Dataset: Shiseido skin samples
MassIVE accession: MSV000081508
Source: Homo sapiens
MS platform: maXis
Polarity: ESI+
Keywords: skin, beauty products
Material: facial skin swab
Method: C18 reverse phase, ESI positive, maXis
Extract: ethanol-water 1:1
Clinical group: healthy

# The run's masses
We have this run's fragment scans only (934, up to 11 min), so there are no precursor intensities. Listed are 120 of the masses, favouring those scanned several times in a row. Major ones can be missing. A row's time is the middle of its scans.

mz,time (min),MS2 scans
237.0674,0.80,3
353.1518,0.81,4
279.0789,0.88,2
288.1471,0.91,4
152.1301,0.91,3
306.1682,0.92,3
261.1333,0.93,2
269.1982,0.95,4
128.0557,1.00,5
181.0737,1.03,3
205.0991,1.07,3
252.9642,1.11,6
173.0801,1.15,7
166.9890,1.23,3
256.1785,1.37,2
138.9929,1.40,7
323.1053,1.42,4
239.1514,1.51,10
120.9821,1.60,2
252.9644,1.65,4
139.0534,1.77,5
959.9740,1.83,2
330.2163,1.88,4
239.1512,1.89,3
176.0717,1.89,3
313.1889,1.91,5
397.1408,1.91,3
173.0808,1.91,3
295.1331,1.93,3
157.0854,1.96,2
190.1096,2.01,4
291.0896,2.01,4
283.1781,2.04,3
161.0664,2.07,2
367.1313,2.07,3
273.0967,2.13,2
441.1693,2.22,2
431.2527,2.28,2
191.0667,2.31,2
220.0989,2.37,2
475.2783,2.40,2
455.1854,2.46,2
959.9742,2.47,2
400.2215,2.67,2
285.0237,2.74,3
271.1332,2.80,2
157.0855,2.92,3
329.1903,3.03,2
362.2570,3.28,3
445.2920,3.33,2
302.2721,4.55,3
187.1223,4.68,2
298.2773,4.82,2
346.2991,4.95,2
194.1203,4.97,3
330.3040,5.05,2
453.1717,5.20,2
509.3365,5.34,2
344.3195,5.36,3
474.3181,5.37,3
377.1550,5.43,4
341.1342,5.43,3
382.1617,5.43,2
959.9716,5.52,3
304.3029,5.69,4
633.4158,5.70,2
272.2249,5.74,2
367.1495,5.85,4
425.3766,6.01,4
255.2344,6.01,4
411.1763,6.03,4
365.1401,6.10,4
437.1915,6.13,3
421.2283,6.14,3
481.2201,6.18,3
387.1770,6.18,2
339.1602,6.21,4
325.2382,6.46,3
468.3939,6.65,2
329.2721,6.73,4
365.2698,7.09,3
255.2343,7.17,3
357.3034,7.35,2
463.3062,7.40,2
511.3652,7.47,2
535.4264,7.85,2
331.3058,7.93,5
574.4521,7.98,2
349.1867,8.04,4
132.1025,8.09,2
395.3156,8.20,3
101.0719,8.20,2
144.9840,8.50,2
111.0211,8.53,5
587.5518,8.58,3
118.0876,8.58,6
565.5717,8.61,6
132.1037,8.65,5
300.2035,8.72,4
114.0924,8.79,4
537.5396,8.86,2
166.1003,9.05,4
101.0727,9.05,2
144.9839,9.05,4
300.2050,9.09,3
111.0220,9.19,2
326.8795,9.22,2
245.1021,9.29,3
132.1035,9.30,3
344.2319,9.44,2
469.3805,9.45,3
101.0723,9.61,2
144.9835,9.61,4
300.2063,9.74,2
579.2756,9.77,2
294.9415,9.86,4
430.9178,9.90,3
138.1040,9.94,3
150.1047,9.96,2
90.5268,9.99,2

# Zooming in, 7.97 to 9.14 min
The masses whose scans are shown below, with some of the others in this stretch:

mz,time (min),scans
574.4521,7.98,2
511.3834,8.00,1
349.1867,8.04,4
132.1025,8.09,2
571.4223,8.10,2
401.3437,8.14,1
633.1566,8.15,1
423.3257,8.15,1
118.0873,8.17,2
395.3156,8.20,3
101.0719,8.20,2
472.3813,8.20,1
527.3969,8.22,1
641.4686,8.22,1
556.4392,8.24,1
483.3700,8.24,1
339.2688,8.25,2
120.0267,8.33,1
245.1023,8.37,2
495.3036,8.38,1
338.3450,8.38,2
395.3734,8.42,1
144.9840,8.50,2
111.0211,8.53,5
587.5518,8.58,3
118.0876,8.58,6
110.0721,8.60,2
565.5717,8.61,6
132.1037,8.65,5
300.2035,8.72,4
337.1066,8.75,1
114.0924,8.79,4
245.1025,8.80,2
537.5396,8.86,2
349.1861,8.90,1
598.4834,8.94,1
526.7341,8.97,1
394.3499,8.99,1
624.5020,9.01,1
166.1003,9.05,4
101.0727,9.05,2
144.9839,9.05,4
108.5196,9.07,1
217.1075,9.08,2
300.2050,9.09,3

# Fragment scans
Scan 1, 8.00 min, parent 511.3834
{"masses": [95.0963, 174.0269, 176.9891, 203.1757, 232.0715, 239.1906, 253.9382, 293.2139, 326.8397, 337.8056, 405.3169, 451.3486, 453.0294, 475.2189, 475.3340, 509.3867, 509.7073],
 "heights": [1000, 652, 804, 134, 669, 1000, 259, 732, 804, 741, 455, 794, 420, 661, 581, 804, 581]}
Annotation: Tentative composition C33H51O4+. A better scan would help confirm this. Some main peaks are unassigned, so the spectrum may be mixed.

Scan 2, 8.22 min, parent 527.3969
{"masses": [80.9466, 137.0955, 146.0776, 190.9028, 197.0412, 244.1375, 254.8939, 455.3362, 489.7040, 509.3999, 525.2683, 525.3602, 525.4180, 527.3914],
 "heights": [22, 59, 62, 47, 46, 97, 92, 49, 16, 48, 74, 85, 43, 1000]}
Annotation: Tentative composition C28H56NaO7+. Another ion of the same compound would help confirm this.

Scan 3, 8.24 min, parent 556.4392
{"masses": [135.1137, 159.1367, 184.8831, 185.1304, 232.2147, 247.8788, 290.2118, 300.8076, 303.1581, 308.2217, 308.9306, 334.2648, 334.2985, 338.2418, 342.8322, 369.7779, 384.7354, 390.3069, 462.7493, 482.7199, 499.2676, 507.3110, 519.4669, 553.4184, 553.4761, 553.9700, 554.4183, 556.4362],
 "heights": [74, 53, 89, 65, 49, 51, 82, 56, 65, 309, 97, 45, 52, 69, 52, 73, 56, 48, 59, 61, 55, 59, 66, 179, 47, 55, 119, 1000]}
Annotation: Formula candidates: C35H58NO4+, score 0.19. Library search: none.

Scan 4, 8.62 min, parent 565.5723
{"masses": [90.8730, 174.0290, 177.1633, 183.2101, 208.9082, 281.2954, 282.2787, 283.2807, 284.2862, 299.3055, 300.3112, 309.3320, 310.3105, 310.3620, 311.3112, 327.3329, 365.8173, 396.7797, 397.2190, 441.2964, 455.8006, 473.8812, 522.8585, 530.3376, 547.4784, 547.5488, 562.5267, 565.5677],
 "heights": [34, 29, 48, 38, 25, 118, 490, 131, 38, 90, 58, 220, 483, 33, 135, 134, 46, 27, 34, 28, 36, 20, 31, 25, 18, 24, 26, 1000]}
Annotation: Likely N-[2-(hexadecanoylamino)ethyl]octadecanamide, CCCCCCCCCCCCCCCCCC(=O)NCCNC(=O)CCCCCCCCCCCCCCC or a close isomer (C36H72N2O2, [M+H]+). A better scan would help confirm this. (p = 0.74).
Annotated peaks:
565.5677 C36H73N2O2+ (precursor)
310.3105 C20H40NO+
299.3055 C18H39N2O+
282.2787 C18H36NO+
281.2954 C18H37N2+
183.2101 C13H27+
177.1633 C13H21+

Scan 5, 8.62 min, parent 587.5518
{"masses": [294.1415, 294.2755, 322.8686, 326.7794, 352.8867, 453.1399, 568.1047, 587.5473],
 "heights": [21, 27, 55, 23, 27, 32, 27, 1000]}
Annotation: Appears at about the same time as scan 4, and the two masses fit one molecule, C36H72N2O2, as [M+H]+ there and [M+Na]+ here. The ion is then C36H72N2NaO2+.

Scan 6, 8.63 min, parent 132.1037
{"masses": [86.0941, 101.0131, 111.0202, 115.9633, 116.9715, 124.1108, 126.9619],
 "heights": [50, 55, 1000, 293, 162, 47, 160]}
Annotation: Tentative composition C6H14NO2+. A better scan would help confirm this. Some main peaks are unassigned, so the spectrum may be mixed.

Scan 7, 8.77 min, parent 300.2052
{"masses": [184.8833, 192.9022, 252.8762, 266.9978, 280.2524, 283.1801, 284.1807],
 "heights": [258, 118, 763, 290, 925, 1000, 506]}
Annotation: Tentative composition C12H30NO7+. A better scan would help confirm this.

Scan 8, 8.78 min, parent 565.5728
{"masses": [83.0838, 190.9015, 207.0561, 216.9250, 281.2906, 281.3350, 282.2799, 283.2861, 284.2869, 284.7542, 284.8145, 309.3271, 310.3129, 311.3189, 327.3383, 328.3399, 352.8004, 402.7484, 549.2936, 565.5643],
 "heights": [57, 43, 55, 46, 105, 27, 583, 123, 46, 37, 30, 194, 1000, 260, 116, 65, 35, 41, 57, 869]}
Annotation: Likely N-[2-(hexadecanoylamino)ethyl]octadecanamide, CCCCCCCCCCCCCCCCCC(=O)NCCNC(=O)CCCCCCCCCCCCCCC or a close isomer (C36H72N2O2, [M+H]+). (p = 0.71).
Annotated peaks:
565.5643 C36H73N2O2+ (precursor)
327.3383 C20H43N2O+
310.3129 C20H40NO+
309.3271 C20H41N2+
282.2799 C18H36NO+
83.0838 C6H11+

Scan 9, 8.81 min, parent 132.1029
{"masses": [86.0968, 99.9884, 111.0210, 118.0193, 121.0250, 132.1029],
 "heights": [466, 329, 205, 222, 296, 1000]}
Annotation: Ion C6H14NO2+, likely [M+H]+ of C6H13NO2; structure open.

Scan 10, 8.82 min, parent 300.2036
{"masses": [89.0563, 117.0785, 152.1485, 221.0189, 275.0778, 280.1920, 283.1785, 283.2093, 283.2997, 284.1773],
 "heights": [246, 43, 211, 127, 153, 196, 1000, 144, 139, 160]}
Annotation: Neutral losses: NH3 to 283.1785. No formula scored well. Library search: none.

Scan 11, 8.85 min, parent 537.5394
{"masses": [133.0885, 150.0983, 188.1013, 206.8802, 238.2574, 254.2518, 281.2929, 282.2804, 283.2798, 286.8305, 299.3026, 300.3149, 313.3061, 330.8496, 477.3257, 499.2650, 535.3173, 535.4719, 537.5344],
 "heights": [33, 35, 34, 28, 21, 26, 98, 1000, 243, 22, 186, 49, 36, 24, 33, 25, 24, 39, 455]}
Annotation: Tentatively N-[2-(hexadecanoylamino)ethyl]hexadecanamide, CCCCCCCCCCCCCCCC(=O)NCCNC(=O)CCCCCCCCCCCCCCC or a related isomer (C34H68N2O2, [M+H]+). A better scan would help confirm this. (p = 0.59).
Annotated peaks:
537.5344 C34H69N2O2+ (precursor)
299.3026 C18H39N2O+
282.2804 C18H36NO+
281.2929 C18H37N2+

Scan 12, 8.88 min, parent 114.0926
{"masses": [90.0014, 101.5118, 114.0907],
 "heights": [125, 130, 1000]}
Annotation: Tentative composition C6H12NO+. Another ion of the same compound would help confirm this.

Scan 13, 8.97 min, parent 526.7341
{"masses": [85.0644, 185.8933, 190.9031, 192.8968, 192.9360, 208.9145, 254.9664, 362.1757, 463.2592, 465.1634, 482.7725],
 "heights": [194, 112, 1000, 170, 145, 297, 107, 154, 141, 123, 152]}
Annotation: Likely inorganic or metal-containing ion. A better scan would help confirm this. (p = 0.69)

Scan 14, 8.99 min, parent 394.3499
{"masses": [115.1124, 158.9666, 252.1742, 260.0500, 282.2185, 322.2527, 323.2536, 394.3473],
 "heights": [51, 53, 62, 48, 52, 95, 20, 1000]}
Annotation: [M+H]+ of C28H43N; best candidate, uncertain: DODPA, CC(C)(C)CC(C)(C)c1ccc(Nc2ccc(C(C)(C)CC(C)(C)C)cc2)cc1. (p = 0.69).
Annotated peaks:
394.3473 C28H44N+ (precursor)
322.2527 C23H32N+ (C5H12 lost)
282.2185 C20H28N+
252.1742 C18H22N+
Ranked candidates for C28H43N [M+H]+:
DODPA, CC(C)(C)CC(C)(C)c1ccc(Nc2ccc(C(C)(C)CC(C)(C)C)cc2)cc1: 0.69
something else: 0.31

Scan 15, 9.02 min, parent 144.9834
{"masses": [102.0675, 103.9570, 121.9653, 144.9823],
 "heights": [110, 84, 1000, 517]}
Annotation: Tentative composition C5H2N2NaS+. Some main peaks are unassigned, so the spectrum may be mixed.

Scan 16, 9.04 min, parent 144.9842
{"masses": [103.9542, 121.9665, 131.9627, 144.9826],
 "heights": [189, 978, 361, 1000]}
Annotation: Likely chromium adduct ion: CrC2H7NO3+. (p = 0.86)

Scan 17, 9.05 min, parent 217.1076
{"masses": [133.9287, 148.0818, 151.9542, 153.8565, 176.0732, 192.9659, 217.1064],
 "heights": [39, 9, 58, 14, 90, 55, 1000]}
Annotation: Likely inorganic or metal-containing ion. A better scan would help confirm this. (p = 0.53)

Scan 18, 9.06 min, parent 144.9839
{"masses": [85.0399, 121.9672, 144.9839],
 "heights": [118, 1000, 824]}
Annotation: Tentative composition C5H2N2NaS+. Some main peaks are unassigned, so the spectrum may be mixed.

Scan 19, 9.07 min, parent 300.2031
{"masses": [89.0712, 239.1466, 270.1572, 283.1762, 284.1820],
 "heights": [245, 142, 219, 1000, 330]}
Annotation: Tentative composition C12H30NO7+. A better scan would help confirm this. (p = 0.66).
Annotated peaks:
283.1762 C12H27O7+ (NH3 lost)
270.1572 C10H24NO7+ (C2H6 lost)
239.1466 C10H23O6+ (C2H7NO lost)

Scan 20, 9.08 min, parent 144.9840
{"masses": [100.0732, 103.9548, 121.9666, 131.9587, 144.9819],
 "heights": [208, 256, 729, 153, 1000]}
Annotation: Tentative composition C5H2N2NaS+. A better scan would help confirm this. Some main peaks are unassigned, so the spectrum may be mixed.

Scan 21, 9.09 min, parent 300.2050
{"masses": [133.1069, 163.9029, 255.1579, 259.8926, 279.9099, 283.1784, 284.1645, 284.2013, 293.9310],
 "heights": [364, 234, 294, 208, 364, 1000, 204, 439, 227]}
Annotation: Tentative composition C12H30NO7+. A better scan would help confirm this. Some main peaks are unassigned, so the spectrum may be mixed.

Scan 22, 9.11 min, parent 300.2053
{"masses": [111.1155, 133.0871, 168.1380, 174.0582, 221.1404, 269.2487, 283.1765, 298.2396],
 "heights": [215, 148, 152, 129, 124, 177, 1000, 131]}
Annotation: Neutral losses: NH3 to 283.1765. Fragments with one fitting formula: 111.1155 C8H15+. Formula candidates: C16H27N3NaO+, score 0.10. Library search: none.

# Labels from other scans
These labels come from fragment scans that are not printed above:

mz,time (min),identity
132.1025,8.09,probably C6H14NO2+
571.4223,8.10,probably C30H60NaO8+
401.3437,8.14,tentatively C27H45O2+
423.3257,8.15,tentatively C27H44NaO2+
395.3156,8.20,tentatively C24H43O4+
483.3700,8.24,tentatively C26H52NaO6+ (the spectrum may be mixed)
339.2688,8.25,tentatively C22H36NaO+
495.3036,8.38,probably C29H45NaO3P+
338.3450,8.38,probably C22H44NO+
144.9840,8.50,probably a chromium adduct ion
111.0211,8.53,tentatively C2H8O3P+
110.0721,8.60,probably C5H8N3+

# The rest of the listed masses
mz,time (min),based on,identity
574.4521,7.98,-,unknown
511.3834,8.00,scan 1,tentatively C33H51O4+ (the spectrum may be mixed)
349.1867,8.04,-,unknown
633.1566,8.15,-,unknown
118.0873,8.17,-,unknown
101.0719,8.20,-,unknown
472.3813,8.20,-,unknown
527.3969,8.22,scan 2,tentatively C28H56NaO7+
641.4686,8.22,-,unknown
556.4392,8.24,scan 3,unknown
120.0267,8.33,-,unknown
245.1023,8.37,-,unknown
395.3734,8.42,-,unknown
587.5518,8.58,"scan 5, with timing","probably [M+Na]+ of the molecule that gives 565.5717 (likely N-[2-(hexadecanoylamino)ethyl]octadecanamide or an isomer), usually a lab contaminant"
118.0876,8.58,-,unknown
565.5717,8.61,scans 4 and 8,"likely N-[2-(hexadecanoylamino)ethyl]octadecanamide or an isomer, C36H72N2O2 [M+H]+, usually a lab contaminant"
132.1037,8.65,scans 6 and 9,probably C6H13NO2 [M+H]+
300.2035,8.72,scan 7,tentatively C12H30NO7+
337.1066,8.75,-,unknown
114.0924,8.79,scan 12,tentatively C6H12NO+
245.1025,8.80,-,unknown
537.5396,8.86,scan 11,"tentatively N-[2-(hexadecanoylamino)ethyl]hexadecanamide or an isomer, C34H68N2O2 [M+H]+, usually a lab contaminant"
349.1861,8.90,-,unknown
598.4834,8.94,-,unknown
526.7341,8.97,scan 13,probably an inorganic or metal-containing ion
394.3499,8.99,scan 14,"tentatively DODPA, C28H43N [M+H]+, usually a lab contaminant"
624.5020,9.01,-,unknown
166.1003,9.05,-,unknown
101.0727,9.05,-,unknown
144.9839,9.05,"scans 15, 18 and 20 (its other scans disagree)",tentatively C5H2N2NaS+ (the spectrum may be mixed)
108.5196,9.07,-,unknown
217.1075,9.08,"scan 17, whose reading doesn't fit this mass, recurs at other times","unknown (perhaps background, or a peak's tail)"
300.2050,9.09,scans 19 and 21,tentatively C12H30NO7+

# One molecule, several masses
- At 8.61 min, 2 masses probably come from one molecule, likely N-[2-(hexadecanoylamino)ethyl]octadecanamide or an isomer (C36H72N2O2), usually a lab contaminant: 565.5717 [M+H]+ and 587.5518 [M+Na]+.